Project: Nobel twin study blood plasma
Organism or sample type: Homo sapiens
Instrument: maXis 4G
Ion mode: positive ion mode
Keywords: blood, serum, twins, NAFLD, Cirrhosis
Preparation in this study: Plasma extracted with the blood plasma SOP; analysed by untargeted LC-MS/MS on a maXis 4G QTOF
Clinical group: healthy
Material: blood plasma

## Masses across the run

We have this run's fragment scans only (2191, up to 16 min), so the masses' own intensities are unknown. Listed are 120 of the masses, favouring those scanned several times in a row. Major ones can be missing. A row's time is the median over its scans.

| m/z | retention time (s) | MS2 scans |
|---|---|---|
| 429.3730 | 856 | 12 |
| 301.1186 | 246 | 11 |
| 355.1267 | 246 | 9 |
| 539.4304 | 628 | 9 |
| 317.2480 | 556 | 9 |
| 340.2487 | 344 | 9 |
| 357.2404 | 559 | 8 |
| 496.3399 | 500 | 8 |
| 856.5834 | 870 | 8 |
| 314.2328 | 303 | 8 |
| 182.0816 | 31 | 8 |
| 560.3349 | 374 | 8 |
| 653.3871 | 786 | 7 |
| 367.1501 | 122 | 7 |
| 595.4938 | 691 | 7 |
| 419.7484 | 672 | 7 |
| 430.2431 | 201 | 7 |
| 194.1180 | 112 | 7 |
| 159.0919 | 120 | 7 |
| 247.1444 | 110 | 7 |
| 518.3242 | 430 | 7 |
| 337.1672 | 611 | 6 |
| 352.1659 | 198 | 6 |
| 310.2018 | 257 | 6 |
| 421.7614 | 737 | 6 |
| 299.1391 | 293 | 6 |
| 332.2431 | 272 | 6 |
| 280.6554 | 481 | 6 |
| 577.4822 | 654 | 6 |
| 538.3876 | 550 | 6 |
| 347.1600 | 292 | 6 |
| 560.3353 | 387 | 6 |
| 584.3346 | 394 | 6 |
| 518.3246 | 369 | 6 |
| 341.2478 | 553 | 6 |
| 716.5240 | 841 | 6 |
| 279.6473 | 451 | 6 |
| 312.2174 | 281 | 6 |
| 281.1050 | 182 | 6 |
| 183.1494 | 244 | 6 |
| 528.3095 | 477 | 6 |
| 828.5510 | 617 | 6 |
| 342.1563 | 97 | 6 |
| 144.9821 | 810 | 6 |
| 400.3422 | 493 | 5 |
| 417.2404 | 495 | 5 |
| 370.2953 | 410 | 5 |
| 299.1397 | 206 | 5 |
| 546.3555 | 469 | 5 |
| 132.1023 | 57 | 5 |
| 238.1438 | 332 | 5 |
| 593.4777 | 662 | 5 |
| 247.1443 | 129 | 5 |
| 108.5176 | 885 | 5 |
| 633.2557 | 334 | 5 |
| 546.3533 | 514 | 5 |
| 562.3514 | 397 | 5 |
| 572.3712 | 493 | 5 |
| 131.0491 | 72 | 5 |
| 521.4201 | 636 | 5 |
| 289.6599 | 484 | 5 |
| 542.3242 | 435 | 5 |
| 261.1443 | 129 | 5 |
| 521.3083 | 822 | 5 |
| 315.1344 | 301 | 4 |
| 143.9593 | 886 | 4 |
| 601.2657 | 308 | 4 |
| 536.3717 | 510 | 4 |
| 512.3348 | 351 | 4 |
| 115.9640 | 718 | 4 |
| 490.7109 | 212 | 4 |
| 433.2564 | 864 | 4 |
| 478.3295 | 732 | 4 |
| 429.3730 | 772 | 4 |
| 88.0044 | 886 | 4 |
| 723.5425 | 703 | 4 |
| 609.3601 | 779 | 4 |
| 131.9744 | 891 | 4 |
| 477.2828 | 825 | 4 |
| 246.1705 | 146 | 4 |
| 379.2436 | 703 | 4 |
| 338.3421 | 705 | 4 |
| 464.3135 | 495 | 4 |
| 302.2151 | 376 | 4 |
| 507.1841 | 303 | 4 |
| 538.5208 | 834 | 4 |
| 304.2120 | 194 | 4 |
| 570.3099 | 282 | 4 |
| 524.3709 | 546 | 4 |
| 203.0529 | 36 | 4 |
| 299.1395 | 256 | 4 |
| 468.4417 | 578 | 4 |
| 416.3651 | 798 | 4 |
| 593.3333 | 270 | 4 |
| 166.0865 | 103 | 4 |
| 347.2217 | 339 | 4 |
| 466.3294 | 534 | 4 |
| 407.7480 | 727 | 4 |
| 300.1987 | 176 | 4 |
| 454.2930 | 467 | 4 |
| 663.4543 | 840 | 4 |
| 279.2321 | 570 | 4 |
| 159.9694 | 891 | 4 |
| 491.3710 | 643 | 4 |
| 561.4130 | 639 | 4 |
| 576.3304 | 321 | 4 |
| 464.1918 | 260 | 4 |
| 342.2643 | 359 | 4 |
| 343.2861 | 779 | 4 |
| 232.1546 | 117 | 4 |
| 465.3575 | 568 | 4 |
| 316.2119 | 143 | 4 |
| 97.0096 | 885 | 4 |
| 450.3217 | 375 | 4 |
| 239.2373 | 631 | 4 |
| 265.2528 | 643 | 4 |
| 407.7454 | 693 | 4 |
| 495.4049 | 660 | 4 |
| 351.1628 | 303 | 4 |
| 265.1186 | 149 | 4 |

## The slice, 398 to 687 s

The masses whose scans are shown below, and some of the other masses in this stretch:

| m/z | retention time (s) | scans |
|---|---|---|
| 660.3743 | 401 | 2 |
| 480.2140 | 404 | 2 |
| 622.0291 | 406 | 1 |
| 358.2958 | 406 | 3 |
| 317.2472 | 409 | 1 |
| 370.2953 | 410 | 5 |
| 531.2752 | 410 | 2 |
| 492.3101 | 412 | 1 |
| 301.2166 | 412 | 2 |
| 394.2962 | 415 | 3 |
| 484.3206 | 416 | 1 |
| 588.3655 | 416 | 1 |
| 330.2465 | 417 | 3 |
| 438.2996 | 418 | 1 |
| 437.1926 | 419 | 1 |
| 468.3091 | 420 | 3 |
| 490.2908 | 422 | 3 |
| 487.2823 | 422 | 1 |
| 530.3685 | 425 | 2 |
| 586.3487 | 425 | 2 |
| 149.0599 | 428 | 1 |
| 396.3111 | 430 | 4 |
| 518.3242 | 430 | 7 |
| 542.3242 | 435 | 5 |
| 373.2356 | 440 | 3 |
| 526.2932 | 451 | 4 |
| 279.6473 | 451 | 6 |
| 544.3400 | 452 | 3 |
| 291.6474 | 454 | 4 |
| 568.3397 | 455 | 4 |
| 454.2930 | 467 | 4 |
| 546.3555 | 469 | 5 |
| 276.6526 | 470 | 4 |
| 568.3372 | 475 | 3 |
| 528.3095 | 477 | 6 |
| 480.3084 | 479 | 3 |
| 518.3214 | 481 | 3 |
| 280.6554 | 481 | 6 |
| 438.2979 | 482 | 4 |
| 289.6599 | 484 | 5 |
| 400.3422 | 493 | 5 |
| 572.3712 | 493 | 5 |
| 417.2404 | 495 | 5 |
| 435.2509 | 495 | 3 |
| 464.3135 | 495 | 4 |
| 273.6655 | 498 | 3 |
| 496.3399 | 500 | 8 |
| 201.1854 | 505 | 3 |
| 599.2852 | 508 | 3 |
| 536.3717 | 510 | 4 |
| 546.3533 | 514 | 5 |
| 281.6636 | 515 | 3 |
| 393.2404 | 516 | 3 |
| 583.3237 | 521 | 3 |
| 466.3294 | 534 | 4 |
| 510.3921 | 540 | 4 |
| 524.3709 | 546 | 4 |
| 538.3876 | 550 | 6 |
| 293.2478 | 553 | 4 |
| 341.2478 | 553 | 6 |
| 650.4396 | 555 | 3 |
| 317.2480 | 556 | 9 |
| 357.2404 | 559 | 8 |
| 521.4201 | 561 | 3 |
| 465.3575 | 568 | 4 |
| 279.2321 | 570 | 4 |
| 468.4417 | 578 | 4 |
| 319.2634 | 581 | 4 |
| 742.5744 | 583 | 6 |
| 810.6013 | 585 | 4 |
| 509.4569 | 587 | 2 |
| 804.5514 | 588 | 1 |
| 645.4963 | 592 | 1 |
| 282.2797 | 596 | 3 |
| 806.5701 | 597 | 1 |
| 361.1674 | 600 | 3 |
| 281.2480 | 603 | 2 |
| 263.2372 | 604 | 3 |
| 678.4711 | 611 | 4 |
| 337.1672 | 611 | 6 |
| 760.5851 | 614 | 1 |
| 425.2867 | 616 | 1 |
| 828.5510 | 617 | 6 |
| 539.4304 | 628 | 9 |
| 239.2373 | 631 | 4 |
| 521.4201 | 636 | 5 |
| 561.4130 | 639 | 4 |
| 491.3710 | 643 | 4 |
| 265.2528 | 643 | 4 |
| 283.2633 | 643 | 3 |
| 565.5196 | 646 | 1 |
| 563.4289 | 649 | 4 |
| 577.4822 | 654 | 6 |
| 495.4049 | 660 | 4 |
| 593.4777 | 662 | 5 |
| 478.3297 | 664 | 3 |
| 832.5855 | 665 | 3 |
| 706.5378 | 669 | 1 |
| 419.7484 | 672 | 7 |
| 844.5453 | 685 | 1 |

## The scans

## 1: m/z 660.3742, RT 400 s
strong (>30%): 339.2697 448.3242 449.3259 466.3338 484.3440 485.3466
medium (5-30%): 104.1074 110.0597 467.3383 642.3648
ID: Losses from the precursor: H2O to 642.3648. Fragments: 642.3648 C36H52NO9+, 484.3440 C30H46NO4+, 110.0597 C6H8NO+, 104.1074 C5H14NO+. Likely formula C36H53NO10 ([M+H]+, ion C36H54NO10+).

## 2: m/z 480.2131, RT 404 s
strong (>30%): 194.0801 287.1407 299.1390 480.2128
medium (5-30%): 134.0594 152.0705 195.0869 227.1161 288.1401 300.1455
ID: Fragments: 299.1390 C17H19N2O3+, 195.0869 C7H15O6+, 152.0705 C8H10NO2+, 134.0594 C8H8NO+. Likely formula C26H29N3O6 ([M+H]+, ion C26H30N3O6+).
Structure candidates for C26H29N3O6 [M+H]+, most likely first:
- C=CC1=C(C)C(=Cc2[nH]c(Cc3[nH]c(C=O)c(C)c3CCC(=O)O)c(CCC(=O)O)c2C)NC1=O: 11%
- C=CC1=C(C)C(=O)NC1=Cc1[nH]c(Cc2[nH]c(C=O)c(C)c2CCC(=O)O)c(CCC(=O)O)c1C: 11%
- none of these: 78%

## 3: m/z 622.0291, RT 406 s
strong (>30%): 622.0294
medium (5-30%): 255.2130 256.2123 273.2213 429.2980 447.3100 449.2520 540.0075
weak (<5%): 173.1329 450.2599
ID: Fragments with one fitting formula: 173.1329 C13H17+.

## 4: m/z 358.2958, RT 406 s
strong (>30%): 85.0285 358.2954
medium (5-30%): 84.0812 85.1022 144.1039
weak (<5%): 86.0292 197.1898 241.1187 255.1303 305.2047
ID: Fragment formulas: 85.0285 C4H5O2+, 84.0812 C5H10N+. Best ion formula, uncertain: C20H40NO4+.

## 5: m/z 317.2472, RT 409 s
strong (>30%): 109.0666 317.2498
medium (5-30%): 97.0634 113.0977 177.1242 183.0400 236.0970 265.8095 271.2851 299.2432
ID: No annotation.

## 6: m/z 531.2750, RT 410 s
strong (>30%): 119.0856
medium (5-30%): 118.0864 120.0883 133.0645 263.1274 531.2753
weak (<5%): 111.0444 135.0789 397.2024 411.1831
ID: Fragments with one fitting formula: 119.0856 C9H11+, 118.0864 C5H12NO2+.

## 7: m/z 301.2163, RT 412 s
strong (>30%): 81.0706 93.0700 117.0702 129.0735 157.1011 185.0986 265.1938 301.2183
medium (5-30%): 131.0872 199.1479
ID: Fragments with one fitting formula: 157.1011 C12H13+, 117.0702 C9H9+, 93.0700 C7H9+.

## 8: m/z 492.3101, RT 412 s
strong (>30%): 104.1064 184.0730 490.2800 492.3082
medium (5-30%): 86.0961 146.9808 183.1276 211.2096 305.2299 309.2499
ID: Likely formula C24H46NO7P ([M+H]+, ion C24H47NO7P+). A better scan would help confirm this.

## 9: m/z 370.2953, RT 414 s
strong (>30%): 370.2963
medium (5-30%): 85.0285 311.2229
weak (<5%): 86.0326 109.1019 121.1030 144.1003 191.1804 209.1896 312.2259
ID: Losses from the precursor: C3H9N to 311.2229. Tentatively the lipid CAR 14:1 (C21H40NO4, [M]+).

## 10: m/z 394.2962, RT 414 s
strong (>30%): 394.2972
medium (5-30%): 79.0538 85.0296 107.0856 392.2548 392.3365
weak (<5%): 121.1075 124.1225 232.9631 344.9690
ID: Best ion formula, uncertain: C23H40NO4+. A better scan would help confirm this.

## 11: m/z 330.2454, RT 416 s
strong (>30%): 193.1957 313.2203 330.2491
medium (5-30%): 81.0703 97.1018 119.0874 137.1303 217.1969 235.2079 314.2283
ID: Best ion formula, uncertain: C18H36NO2S+. A better scan would help confirm this.

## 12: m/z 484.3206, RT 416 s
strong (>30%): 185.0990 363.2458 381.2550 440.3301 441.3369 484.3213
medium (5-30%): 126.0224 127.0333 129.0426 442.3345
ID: Losses from the precursor: CO2 to 440.3301.

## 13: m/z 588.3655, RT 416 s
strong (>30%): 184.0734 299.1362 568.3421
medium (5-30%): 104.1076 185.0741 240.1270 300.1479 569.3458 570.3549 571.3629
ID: Losses from the precursor: H2O to 570.3549. Fragment formulas: 570.3549 C30H53NO7P+, 184.0734 C5H15NO4P+, 104.1076 C5H14NO+. Likely the lipid PC 22:3 (C30H54NO8P, [M+H]+).

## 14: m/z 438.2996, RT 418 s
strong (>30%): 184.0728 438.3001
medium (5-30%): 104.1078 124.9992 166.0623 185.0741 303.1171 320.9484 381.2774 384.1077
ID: Best ion formula, uncertain: C21H45NO6P+. A better scan would help confirm this.

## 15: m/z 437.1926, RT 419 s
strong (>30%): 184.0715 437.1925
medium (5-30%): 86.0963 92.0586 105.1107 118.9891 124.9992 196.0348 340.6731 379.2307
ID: Fragments with one fitting formula: 86.0963 C5H12N+.

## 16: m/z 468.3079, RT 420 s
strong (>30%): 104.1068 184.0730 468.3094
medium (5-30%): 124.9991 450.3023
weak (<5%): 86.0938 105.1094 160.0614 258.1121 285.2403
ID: Assigned product ions: 184.0730 C5H15NO4P+, 104.1068 C5H14NO+. lysophosphatidylcholine; LPC 14:0; C22H46NO7P; [M+H]+. The spectrum gives chain length, not branching or attachment site.

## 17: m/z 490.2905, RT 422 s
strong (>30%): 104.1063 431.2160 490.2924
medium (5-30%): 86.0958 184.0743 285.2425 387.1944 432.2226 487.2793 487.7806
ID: Elutes with scan 16, and together they fit one molecule, C22H46NO7P, as [M+H]+ there and [M+Na]+ here. Losses from the precursor: C3H9N to 431.2160. Assigned ions: 431.2160 C19H37NaO7P+, 104.1063 C5H14NO+, 86.0958 C5H12N+. Tentatively the lipid LPC 14:0 (C22H46NO7P, [M+Na]+).

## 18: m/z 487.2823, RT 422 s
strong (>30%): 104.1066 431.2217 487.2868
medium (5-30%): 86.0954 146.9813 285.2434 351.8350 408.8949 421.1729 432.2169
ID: Fragments with one fitting formula: 104.1066 C5H14NO+. Often a marker: 104.1066 (choline); isomers are possible.

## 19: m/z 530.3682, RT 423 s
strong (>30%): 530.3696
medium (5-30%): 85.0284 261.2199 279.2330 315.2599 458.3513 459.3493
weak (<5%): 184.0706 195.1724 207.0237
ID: Fragments with one fitting formula: 85.0284 C4H5O2+.

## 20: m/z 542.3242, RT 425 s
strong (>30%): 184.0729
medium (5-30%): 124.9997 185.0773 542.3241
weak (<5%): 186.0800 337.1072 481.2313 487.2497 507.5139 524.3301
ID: Tentatively the lipid LPC 20:5 (C28H48NO7P, [M+H]+). A better scan would help confirm this.

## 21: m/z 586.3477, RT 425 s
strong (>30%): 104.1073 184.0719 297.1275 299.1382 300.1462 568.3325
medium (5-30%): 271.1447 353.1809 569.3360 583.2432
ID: The ion is C30H53NO8P+. A better scan would help confirm this.

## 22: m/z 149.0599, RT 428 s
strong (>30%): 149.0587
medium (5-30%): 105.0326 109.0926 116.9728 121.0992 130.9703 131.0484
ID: Losses from the precursor: H2O to 131.0484. Peaks explained: 131.0484 C9H7O+, 105.0326 C7H5O+. [M+H]+ of C9H8O2; best candidate, uncertain: Cinnamic acid, O=C(O)C=Cc1ccccc1.

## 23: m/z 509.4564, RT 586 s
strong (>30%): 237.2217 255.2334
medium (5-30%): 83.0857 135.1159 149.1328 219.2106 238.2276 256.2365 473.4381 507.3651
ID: Fragment formulas: 237.2217 C16H29O+, 219.2106 C16H27+, 135.1159 C10H15+, 83.0857 C6H11+. The ion is C32H61O4+.

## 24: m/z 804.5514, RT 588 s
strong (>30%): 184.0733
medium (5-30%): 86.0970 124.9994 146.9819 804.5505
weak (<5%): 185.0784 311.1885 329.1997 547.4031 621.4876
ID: Assigned ions: 184.0733 C5H15NO4P+, 124.9994 C2H6O4P+, 86.0970 C5H12N+. [M+H]+ of PC 38:7, C46H78NO8P.

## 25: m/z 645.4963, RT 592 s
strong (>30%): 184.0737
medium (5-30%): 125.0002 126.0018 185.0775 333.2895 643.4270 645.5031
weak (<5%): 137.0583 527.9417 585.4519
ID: Fragment formulas: 333.2895 C21H37N2O+, 184.0737 C5H15NO4P+, 125.0002 C2H6O4P+. SM 30:2;O2, C35H69N2O6P, [M+H]+; sphingomyelin by its class-specific fragments.

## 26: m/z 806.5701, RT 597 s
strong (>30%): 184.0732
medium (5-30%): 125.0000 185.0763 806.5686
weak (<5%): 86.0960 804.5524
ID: Assigned product ions: 184.0732 C5H15NO4P+, 125.0000 C2H6O4P+. Fragments are those of a phosphatidylcholine. Mass fits PC 38:6, C46H80NO8P, as [M+H]+.

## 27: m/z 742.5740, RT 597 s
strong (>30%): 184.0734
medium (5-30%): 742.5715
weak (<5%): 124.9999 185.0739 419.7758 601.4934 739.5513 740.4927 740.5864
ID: Lipid: PC O-34:3 (C42H80NO7P, [M+H]+).

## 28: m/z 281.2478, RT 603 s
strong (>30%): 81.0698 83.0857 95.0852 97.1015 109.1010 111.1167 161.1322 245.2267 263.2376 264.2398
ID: Likely formula C18H32O2 ([M+H]+, ion C18H33O2+). Class: Fatty Acyls.

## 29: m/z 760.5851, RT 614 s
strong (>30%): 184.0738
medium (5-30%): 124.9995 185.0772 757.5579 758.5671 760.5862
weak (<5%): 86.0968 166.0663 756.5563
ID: [M+H]+ of PC 34:1, C42H82NO8P (rule-based lipid annotation).

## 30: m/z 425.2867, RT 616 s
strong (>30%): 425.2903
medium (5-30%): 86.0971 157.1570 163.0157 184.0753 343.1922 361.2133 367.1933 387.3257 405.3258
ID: Unassigned.

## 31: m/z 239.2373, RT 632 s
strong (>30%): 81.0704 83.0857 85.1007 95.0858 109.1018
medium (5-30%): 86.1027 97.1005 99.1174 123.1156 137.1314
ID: Assigned product ions: 95.0858 C7H11+, 85.1007 C6H13+. The ion is C16H31O+. Class: Fatty Acyls.

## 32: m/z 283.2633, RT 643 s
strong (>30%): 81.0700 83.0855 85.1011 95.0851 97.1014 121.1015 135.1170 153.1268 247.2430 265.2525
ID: Peaks explained: 265.2525 C18H33O+, 247.2430 C18H31+, 97.1014 C7H13+. The ion is C18H35O2+.

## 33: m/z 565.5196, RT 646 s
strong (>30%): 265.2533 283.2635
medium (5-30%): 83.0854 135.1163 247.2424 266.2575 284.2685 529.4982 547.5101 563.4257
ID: Assigned ions: 283.2635 C18H35O2+, 265.2533 C18H33O+, 247.2424 C18H31+. The ion is C36H69O4+.

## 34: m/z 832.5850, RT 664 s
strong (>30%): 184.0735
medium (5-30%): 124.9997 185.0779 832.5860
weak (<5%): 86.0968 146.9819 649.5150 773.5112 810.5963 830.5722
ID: Fragments: 184.0735 C5H15NO4P+, 124.9997 C2H6O4P+. Likely formula C48H82NO8P ([M+H]+, ion C48H83NO8P+).

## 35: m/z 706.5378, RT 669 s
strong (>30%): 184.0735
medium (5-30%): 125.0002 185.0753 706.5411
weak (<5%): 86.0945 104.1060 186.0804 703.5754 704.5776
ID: Fragments: 184.0735 C5H15NO4P+, 125.0002 C2H6O4P+. PC 30:0, C38H76NO8P, [M+H]+; phosphatidylcholine by its class-specific fragments.

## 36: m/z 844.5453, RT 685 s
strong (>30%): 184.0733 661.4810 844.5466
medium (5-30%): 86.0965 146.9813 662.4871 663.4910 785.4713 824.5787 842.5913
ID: The ion is C46H80NNaO9P+. This ion alone may not settle the call.

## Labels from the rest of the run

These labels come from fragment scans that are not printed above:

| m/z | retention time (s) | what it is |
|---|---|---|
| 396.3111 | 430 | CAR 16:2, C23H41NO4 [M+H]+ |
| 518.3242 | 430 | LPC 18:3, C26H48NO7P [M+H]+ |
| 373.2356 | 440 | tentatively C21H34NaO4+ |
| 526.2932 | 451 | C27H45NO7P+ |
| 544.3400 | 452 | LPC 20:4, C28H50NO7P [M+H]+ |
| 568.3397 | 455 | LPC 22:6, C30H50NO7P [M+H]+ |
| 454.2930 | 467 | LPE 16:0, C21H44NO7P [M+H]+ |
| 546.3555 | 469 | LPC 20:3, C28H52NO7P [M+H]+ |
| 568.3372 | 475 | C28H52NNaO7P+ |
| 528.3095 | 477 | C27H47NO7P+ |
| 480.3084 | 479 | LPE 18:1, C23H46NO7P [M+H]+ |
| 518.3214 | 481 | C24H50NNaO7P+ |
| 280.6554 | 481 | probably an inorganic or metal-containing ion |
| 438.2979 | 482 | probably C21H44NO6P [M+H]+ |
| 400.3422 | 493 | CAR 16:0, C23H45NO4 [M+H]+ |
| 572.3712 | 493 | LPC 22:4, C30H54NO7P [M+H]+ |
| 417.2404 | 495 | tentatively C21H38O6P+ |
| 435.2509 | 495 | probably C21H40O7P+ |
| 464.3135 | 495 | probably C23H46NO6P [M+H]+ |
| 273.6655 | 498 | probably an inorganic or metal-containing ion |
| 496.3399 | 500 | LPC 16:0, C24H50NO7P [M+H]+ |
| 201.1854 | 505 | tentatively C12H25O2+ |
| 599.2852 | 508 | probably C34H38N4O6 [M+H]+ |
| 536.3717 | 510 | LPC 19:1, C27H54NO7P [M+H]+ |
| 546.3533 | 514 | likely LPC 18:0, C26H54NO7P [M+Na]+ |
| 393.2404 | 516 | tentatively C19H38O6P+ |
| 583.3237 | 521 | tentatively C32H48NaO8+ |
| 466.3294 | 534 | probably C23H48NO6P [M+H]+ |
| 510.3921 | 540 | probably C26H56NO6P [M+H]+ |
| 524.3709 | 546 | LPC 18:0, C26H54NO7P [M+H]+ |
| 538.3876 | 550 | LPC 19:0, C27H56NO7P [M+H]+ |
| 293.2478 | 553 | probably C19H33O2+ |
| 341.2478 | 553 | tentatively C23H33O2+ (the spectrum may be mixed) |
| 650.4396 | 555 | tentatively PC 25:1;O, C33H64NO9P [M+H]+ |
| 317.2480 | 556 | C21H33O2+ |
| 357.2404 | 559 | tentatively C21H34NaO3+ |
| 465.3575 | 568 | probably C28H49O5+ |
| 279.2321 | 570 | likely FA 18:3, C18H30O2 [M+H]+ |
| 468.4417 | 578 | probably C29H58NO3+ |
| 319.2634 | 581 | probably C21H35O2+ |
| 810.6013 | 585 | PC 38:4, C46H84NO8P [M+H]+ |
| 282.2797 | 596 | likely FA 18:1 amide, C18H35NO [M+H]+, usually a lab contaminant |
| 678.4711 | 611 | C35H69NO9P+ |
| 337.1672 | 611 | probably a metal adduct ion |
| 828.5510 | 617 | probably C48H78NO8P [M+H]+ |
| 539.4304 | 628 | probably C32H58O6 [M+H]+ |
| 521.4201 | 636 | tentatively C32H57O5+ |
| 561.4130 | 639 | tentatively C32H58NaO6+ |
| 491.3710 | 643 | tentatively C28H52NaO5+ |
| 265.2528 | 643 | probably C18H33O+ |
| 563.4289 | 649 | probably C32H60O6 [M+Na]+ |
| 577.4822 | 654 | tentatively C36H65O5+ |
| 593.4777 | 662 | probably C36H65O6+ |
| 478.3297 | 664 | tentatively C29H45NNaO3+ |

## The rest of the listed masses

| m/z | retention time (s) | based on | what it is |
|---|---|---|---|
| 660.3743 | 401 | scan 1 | probably C36H53NO10 [M+H]+ |
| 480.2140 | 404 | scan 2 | probably C26H29N3O6 [M+H]+ |
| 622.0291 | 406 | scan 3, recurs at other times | not assigned (perhaps background, or a peak's tail) |
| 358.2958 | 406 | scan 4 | tentatively C20H40NO4+ |
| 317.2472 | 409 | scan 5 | not assigned |
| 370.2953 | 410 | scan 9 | tentatively CAR 14:1, C21H40NO4 [M]+ |
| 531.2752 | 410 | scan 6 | not assigned |
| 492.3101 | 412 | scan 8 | probably C24H46NO7P [M+H]+ |
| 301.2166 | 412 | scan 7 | not assigned |
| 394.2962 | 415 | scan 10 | tentatively C23H40NO4+ |
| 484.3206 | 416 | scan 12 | not assigned |
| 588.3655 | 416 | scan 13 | likely PC 22:3, C30H54NO8P [M+H]+ |
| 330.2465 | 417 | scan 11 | tentatively C18H36NO2S+ |
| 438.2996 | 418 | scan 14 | tentatively C21H45NO6P+ |
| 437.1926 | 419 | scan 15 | not assigned |
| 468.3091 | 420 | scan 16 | LPC 14:0, C22H46NO7P [M+H]+ |
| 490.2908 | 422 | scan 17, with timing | probably [M+Na]+ of the molecule that gives 468.3091 (LPC 14:0) |
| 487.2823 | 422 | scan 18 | not assigned |
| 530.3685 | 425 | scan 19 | not assigned |
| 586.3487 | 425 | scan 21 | probably C30H53NO8P+ |
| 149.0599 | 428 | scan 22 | tentatively Cinnamic acid, C9H8O2 [M+H]+ |
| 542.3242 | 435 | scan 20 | tentatively LPC 20:5, C28H48NO7P [M+H]+ |
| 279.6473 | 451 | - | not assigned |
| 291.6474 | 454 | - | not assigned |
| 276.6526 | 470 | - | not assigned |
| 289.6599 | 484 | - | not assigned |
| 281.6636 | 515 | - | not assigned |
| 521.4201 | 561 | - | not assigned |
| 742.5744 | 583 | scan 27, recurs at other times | PC O-34:3, C42H80NO7P [M+H]+ (perhaps background, or a peak's tail) |
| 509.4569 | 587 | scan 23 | C32H61O4+ |
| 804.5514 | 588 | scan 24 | PC 38:7, C46H78NO8P [M+H]+ |
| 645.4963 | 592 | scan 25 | SM 30:2;O2, C35H69N2O6P [M+H]+ |
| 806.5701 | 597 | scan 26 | PC 38:6, C46H80NO8P [M+H]+ |
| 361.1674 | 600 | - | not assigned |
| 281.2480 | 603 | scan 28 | probably C18H32O2 [M+H]+ |
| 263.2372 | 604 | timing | probably [M+H-H2O]+ of the molecule that gives 281.2480 (C18H32O2) |
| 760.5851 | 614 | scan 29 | PC 34:1, C42H82NO8P [M+H]+ |
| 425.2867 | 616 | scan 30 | not assigned |
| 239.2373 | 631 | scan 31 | C16H31O+ |
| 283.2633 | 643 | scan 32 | C18H35O2+ |
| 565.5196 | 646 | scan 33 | C36H69O4+ |
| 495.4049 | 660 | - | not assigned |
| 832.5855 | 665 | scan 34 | probably C48H82NO8P [M+H]+ |
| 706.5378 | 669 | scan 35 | PC 30:0, C38H76NO8P [M+H]+ |
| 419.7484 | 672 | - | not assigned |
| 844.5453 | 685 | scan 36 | probably C46H80NNaO9P+ |

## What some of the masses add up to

- At 420 s, 2 masses probably come from one molecule, LPC 14:0 (C22H46NO7P): 468.3091 [M+H]+ and 490.2908 [M+Na]+.
- At 603 s, 2 masses probably come from one molecule, C18H32O2: 281.2480 [M+H]+ and 263.2372 [M+H-H2O]+.